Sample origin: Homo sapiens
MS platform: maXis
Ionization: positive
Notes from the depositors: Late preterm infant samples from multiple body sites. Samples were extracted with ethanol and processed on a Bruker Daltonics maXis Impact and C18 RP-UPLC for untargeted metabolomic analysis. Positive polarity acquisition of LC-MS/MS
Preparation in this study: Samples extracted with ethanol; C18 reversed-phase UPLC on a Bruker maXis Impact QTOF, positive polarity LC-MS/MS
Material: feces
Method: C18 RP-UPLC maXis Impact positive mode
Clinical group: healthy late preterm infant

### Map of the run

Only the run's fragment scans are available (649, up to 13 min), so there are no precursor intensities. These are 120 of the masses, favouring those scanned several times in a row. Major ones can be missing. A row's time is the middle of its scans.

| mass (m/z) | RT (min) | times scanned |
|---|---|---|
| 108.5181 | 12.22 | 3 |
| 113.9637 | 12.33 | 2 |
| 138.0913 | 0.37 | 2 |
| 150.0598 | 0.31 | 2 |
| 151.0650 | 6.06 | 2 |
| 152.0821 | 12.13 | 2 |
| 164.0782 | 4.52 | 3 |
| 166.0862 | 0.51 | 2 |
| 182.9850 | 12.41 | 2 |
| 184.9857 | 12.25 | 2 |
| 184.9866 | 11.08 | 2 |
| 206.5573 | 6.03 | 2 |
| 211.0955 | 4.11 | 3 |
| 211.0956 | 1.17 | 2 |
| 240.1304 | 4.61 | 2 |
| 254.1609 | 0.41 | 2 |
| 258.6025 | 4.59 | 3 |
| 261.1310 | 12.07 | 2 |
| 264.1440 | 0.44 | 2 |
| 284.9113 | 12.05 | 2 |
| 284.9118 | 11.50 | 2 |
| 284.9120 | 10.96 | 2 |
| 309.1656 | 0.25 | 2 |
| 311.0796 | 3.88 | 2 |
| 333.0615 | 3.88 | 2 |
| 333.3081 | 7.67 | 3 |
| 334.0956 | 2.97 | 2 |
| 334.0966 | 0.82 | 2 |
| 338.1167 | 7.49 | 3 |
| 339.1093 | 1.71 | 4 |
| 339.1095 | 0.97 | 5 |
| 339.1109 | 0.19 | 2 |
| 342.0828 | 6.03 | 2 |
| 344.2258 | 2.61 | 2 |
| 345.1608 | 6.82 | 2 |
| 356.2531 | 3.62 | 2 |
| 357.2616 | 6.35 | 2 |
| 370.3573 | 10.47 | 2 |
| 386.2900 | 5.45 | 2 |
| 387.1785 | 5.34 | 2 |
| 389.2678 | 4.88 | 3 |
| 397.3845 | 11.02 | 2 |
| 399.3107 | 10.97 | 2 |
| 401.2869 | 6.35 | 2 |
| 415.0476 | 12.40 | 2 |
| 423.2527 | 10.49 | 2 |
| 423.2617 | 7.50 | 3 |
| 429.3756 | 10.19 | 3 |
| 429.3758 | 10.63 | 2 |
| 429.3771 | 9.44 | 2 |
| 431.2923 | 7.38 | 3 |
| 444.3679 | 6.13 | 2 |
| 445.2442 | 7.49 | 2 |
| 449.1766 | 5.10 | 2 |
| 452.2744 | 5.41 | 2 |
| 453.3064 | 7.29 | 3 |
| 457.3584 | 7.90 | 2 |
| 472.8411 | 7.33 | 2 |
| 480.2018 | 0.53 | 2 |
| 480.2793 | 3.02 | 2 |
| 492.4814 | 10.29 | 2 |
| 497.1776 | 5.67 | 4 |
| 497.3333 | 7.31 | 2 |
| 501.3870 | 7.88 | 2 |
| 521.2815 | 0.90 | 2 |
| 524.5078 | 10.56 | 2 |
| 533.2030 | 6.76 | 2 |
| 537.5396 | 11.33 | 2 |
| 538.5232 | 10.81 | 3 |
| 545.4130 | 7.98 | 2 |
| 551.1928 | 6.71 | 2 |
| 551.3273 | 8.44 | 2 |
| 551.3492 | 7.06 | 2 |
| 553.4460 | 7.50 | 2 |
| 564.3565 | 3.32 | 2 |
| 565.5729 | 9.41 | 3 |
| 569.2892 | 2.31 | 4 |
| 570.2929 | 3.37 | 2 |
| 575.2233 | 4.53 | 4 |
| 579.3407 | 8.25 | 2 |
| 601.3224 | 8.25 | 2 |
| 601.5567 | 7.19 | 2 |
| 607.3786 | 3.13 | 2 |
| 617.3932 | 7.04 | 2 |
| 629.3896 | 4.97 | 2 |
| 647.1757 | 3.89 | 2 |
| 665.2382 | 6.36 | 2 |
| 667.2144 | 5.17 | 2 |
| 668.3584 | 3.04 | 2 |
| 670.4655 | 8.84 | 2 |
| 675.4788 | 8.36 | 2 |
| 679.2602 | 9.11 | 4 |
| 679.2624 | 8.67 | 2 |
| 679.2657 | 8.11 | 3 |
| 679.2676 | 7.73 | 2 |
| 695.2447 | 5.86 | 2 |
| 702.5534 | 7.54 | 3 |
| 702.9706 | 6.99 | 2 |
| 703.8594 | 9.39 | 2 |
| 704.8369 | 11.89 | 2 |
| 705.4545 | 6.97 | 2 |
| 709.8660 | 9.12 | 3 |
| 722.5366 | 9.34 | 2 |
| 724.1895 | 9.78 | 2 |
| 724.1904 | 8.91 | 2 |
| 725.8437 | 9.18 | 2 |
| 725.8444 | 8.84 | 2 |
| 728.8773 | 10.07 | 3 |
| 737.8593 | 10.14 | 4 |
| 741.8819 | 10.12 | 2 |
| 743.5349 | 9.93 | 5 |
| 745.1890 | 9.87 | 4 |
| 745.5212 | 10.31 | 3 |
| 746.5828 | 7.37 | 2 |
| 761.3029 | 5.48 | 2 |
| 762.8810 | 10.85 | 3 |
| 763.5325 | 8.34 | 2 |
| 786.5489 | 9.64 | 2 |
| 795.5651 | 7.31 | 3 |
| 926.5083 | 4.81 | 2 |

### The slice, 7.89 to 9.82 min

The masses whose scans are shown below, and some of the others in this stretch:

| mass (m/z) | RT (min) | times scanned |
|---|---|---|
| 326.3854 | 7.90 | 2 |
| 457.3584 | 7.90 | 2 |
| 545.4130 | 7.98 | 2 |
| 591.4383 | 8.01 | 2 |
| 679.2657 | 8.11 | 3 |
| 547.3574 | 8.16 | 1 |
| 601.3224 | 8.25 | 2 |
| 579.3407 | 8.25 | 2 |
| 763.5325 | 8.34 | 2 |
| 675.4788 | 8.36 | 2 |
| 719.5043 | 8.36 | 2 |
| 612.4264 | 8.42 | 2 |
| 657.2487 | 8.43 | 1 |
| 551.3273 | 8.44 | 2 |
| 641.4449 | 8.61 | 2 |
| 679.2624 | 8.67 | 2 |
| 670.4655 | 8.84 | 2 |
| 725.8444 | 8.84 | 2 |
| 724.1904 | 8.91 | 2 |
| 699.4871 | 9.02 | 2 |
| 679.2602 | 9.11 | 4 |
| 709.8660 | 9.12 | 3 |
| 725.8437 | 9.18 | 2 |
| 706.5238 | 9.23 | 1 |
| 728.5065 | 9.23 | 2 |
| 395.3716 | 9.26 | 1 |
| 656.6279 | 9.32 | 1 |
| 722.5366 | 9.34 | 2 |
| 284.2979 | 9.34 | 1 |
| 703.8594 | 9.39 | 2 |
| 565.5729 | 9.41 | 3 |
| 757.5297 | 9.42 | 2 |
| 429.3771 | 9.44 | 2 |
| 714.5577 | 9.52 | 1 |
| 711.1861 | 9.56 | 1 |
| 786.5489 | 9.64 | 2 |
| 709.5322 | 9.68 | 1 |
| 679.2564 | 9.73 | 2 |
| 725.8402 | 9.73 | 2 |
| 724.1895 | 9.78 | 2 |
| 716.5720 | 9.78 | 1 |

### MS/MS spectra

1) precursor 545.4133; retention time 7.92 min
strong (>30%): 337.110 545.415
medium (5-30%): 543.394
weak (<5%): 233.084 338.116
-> Ion formula probably C32H58NaO5+. This ion alone may not settle the call.

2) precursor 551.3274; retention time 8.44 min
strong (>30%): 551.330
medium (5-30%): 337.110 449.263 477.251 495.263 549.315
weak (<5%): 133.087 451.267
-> C33H44FN2O4+; most likely C33H43FN2O4 as [M+H]+. No structure assigned. This scan alone may not settle the call.
Assigned peaks:
  m/z 551.330 C33H44FN2O4+ (precursor)
  m/z 495.263 C29H36FN2O4+ loss of C4H8
  m/z 477.251 C29H34FN2O3+ loss of C4H10O
  m/z 449.263 C28H34FN2O2+ loss of C5H10O2
Candidates for C33H43FN2O4 [M+H]+, with the chance of each:
  Cc1nc2c(cc(C3CCC(C)(C)CC3)n2C)c(-c2cc(F)c3c(c2C)CCCO3)c1C(OC(C)(C)C)C(=O)O, p=0.27
  other, p=0.73

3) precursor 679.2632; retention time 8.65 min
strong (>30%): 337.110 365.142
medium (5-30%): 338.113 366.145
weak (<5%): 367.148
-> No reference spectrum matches. Candidate ion formulas, none certain: C33H43O15+, score 0.11.

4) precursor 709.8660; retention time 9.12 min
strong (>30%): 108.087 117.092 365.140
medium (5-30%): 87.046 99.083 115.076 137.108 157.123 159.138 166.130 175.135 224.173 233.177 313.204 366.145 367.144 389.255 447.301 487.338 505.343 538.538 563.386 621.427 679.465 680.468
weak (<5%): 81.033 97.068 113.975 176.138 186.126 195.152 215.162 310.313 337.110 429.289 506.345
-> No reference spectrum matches. Formula: undetermined. Low-mass fragments fit 137.108 C8H13N2+, 117.092 C6H13O2+, 115.076 C6H11O2+.

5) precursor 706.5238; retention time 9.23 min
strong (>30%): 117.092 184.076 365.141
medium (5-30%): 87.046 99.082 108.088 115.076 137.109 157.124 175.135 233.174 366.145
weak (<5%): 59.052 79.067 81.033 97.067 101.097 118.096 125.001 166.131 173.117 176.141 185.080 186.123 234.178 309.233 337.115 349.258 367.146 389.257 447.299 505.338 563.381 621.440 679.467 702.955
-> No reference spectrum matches. Formula: undetermined. Low-mass fragments fit 117.092 C6H13O2+, 115.076 C6H11O2+.

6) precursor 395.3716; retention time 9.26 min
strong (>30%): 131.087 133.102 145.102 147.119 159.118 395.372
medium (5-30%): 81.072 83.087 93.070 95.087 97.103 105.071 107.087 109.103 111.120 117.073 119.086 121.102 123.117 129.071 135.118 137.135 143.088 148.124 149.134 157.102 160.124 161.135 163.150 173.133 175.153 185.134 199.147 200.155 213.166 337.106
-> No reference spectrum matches. Formula: undetermined. Low-mass fragments fit 173.133 C13H17+, 157.102 C12H13+, 149.134 C11H17+, 135.118 C10H15+, 133.102 C10H13+, 123.117 C9H15+, 121.102 C9H13+, 119.086 C9H11+, 107.087 C8H11+, 105.071 C8H9+, 93.070 C7H9+, 83.087 C6H11+.

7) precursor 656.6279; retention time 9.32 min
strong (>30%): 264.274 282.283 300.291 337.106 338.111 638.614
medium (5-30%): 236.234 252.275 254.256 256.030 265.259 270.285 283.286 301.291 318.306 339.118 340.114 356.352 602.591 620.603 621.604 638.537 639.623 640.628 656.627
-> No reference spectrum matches. Formula: undetermined. Precursor loses H2O to 638.614, 2 H2O to 620.603.

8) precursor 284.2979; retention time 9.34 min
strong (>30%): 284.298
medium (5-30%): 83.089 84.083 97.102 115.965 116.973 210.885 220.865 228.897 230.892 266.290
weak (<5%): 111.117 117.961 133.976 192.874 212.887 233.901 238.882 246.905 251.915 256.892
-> Likely inorganic or metal-containing ion. This scan alone may not settle the call.

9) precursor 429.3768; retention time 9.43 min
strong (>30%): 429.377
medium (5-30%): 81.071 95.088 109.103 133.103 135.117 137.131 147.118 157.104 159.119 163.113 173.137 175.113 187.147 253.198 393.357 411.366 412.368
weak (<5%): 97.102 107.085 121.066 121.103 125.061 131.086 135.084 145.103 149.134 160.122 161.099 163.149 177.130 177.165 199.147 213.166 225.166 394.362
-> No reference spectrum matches. Formula: undetermined. Precursor loses H2O to 411.366, 2 H2O to 393.357. Low-mass fragments fit 163.149 C12H19+, 135.117 C10H15+, 131.086 C10H11+, 125.061 C7H9O2+, 97.102 C7H13+.

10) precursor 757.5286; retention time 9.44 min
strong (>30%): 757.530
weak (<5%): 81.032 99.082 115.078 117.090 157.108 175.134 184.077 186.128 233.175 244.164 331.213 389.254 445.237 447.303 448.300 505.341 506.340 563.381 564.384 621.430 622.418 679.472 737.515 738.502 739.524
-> Ion formula probably C42H75N2NaO6P+. This ion alone may not settle the call.
Assigned peaks:
  m/z 757.530 C42H75N2NaO6P+ (precursor)
  m/z 679.472 C36H69N2NaO6P+ loss of C6H6
  m/z 244.164 C14H23NNaO+
  m/z 186.128 C13H16N+
  m/z 117.090 C6H13O2+
  m/z 99.082 C6H11O+

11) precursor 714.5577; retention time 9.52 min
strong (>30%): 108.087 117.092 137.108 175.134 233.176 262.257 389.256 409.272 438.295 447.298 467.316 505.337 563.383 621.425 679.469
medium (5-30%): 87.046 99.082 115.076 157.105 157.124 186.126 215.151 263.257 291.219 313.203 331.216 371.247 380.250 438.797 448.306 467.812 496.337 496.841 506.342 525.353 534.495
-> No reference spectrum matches. Formula: undetermined. Precursor loses C6H12O6 to 534.495. Low-mass fragments fit 137.108 C8H13N2+.

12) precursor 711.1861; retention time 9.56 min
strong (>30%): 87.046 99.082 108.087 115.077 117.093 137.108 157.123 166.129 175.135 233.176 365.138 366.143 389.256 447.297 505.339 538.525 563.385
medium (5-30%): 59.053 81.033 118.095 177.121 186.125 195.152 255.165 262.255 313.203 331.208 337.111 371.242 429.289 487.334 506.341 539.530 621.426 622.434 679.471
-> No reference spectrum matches. Formula: undetermined. Low-mass fragments fit 157.123 C9H17O2+, 137.108 C8H13N2+.

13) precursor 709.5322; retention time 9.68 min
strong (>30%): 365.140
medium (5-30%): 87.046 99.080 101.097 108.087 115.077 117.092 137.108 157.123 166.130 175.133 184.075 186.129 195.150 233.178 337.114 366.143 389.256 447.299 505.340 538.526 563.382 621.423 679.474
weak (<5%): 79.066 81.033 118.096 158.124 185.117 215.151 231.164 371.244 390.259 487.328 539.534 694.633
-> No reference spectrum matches. Formula: undetermined. Low-mass fragments fit 137.108 C8H13N2+, 117.092 C6H13O2+, 115.077 C6H11O2+, 101.097 C6H13O+.

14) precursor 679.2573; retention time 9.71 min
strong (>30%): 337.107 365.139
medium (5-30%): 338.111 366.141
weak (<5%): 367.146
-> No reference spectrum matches. Candidate ion formulas, none certain: C33H43O15+, score 0.48; C31H44NaO15+, score 0.10.

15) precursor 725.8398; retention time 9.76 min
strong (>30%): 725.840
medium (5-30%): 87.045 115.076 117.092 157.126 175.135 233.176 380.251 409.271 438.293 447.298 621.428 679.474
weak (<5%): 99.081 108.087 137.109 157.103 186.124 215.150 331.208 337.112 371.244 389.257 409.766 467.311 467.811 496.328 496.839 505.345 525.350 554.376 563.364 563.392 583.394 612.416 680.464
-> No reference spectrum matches. Formula: undetermined. Low-mass fragments fit 115.076 C6H11O2+, 99.081 C6H11O+, 87.045 C4H7O2+.

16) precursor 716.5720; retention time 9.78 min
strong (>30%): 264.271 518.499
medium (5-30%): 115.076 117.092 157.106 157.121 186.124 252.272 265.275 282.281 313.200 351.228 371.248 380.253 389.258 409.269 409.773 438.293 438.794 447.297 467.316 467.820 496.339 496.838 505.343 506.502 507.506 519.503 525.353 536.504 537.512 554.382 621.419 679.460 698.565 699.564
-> Ion formula probably C40H78NO9+. This scan alone may not settle the call.

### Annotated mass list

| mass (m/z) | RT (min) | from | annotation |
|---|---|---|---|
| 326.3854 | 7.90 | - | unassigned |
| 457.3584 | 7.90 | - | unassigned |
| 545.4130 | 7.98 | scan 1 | tentatively C32H58NaO5+ |
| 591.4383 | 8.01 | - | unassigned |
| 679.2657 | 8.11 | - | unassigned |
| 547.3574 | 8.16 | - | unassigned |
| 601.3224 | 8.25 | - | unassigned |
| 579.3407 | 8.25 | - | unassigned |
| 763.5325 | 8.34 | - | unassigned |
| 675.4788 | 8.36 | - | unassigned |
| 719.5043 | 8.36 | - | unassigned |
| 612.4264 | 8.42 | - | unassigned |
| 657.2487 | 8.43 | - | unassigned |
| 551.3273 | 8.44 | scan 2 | probably C33H43FN2O4 [M+H]+ |
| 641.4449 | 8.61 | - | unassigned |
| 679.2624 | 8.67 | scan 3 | unassigned |
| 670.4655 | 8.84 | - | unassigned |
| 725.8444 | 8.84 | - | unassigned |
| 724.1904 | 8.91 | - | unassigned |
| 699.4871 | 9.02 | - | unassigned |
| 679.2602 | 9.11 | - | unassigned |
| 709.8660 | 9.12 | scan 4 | unassigned |
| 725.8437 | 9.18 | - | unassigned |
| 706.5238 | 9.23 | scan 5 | unassigned |
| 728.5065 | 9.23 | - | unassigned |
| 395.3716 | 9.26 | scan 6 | unassigned |
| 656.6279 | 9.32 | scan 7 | unassigned |
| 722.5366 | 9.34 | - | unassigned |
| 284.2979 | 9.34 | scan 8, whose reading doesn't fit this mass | unassigned |
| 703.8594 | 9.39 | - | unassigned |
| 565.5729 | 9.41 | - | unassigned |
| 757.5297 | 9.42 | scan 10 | tentatively C42H75N2NaO6P+ |
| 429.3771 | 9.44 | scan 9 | unassigned |
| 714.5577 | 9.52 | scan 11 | unassigned |
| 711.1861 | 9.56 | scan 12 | unassigned |
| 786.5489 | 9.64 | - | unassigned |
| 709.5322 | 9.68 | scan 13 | unassigned |
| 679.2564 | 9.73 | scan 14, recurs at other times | unassigned (perhaps background, or a peak's tail) |
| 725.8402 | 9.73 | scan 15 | unassigned |
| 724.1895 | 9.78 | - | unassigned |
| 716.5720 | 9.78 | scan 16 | tentatively C40H78NO9+ |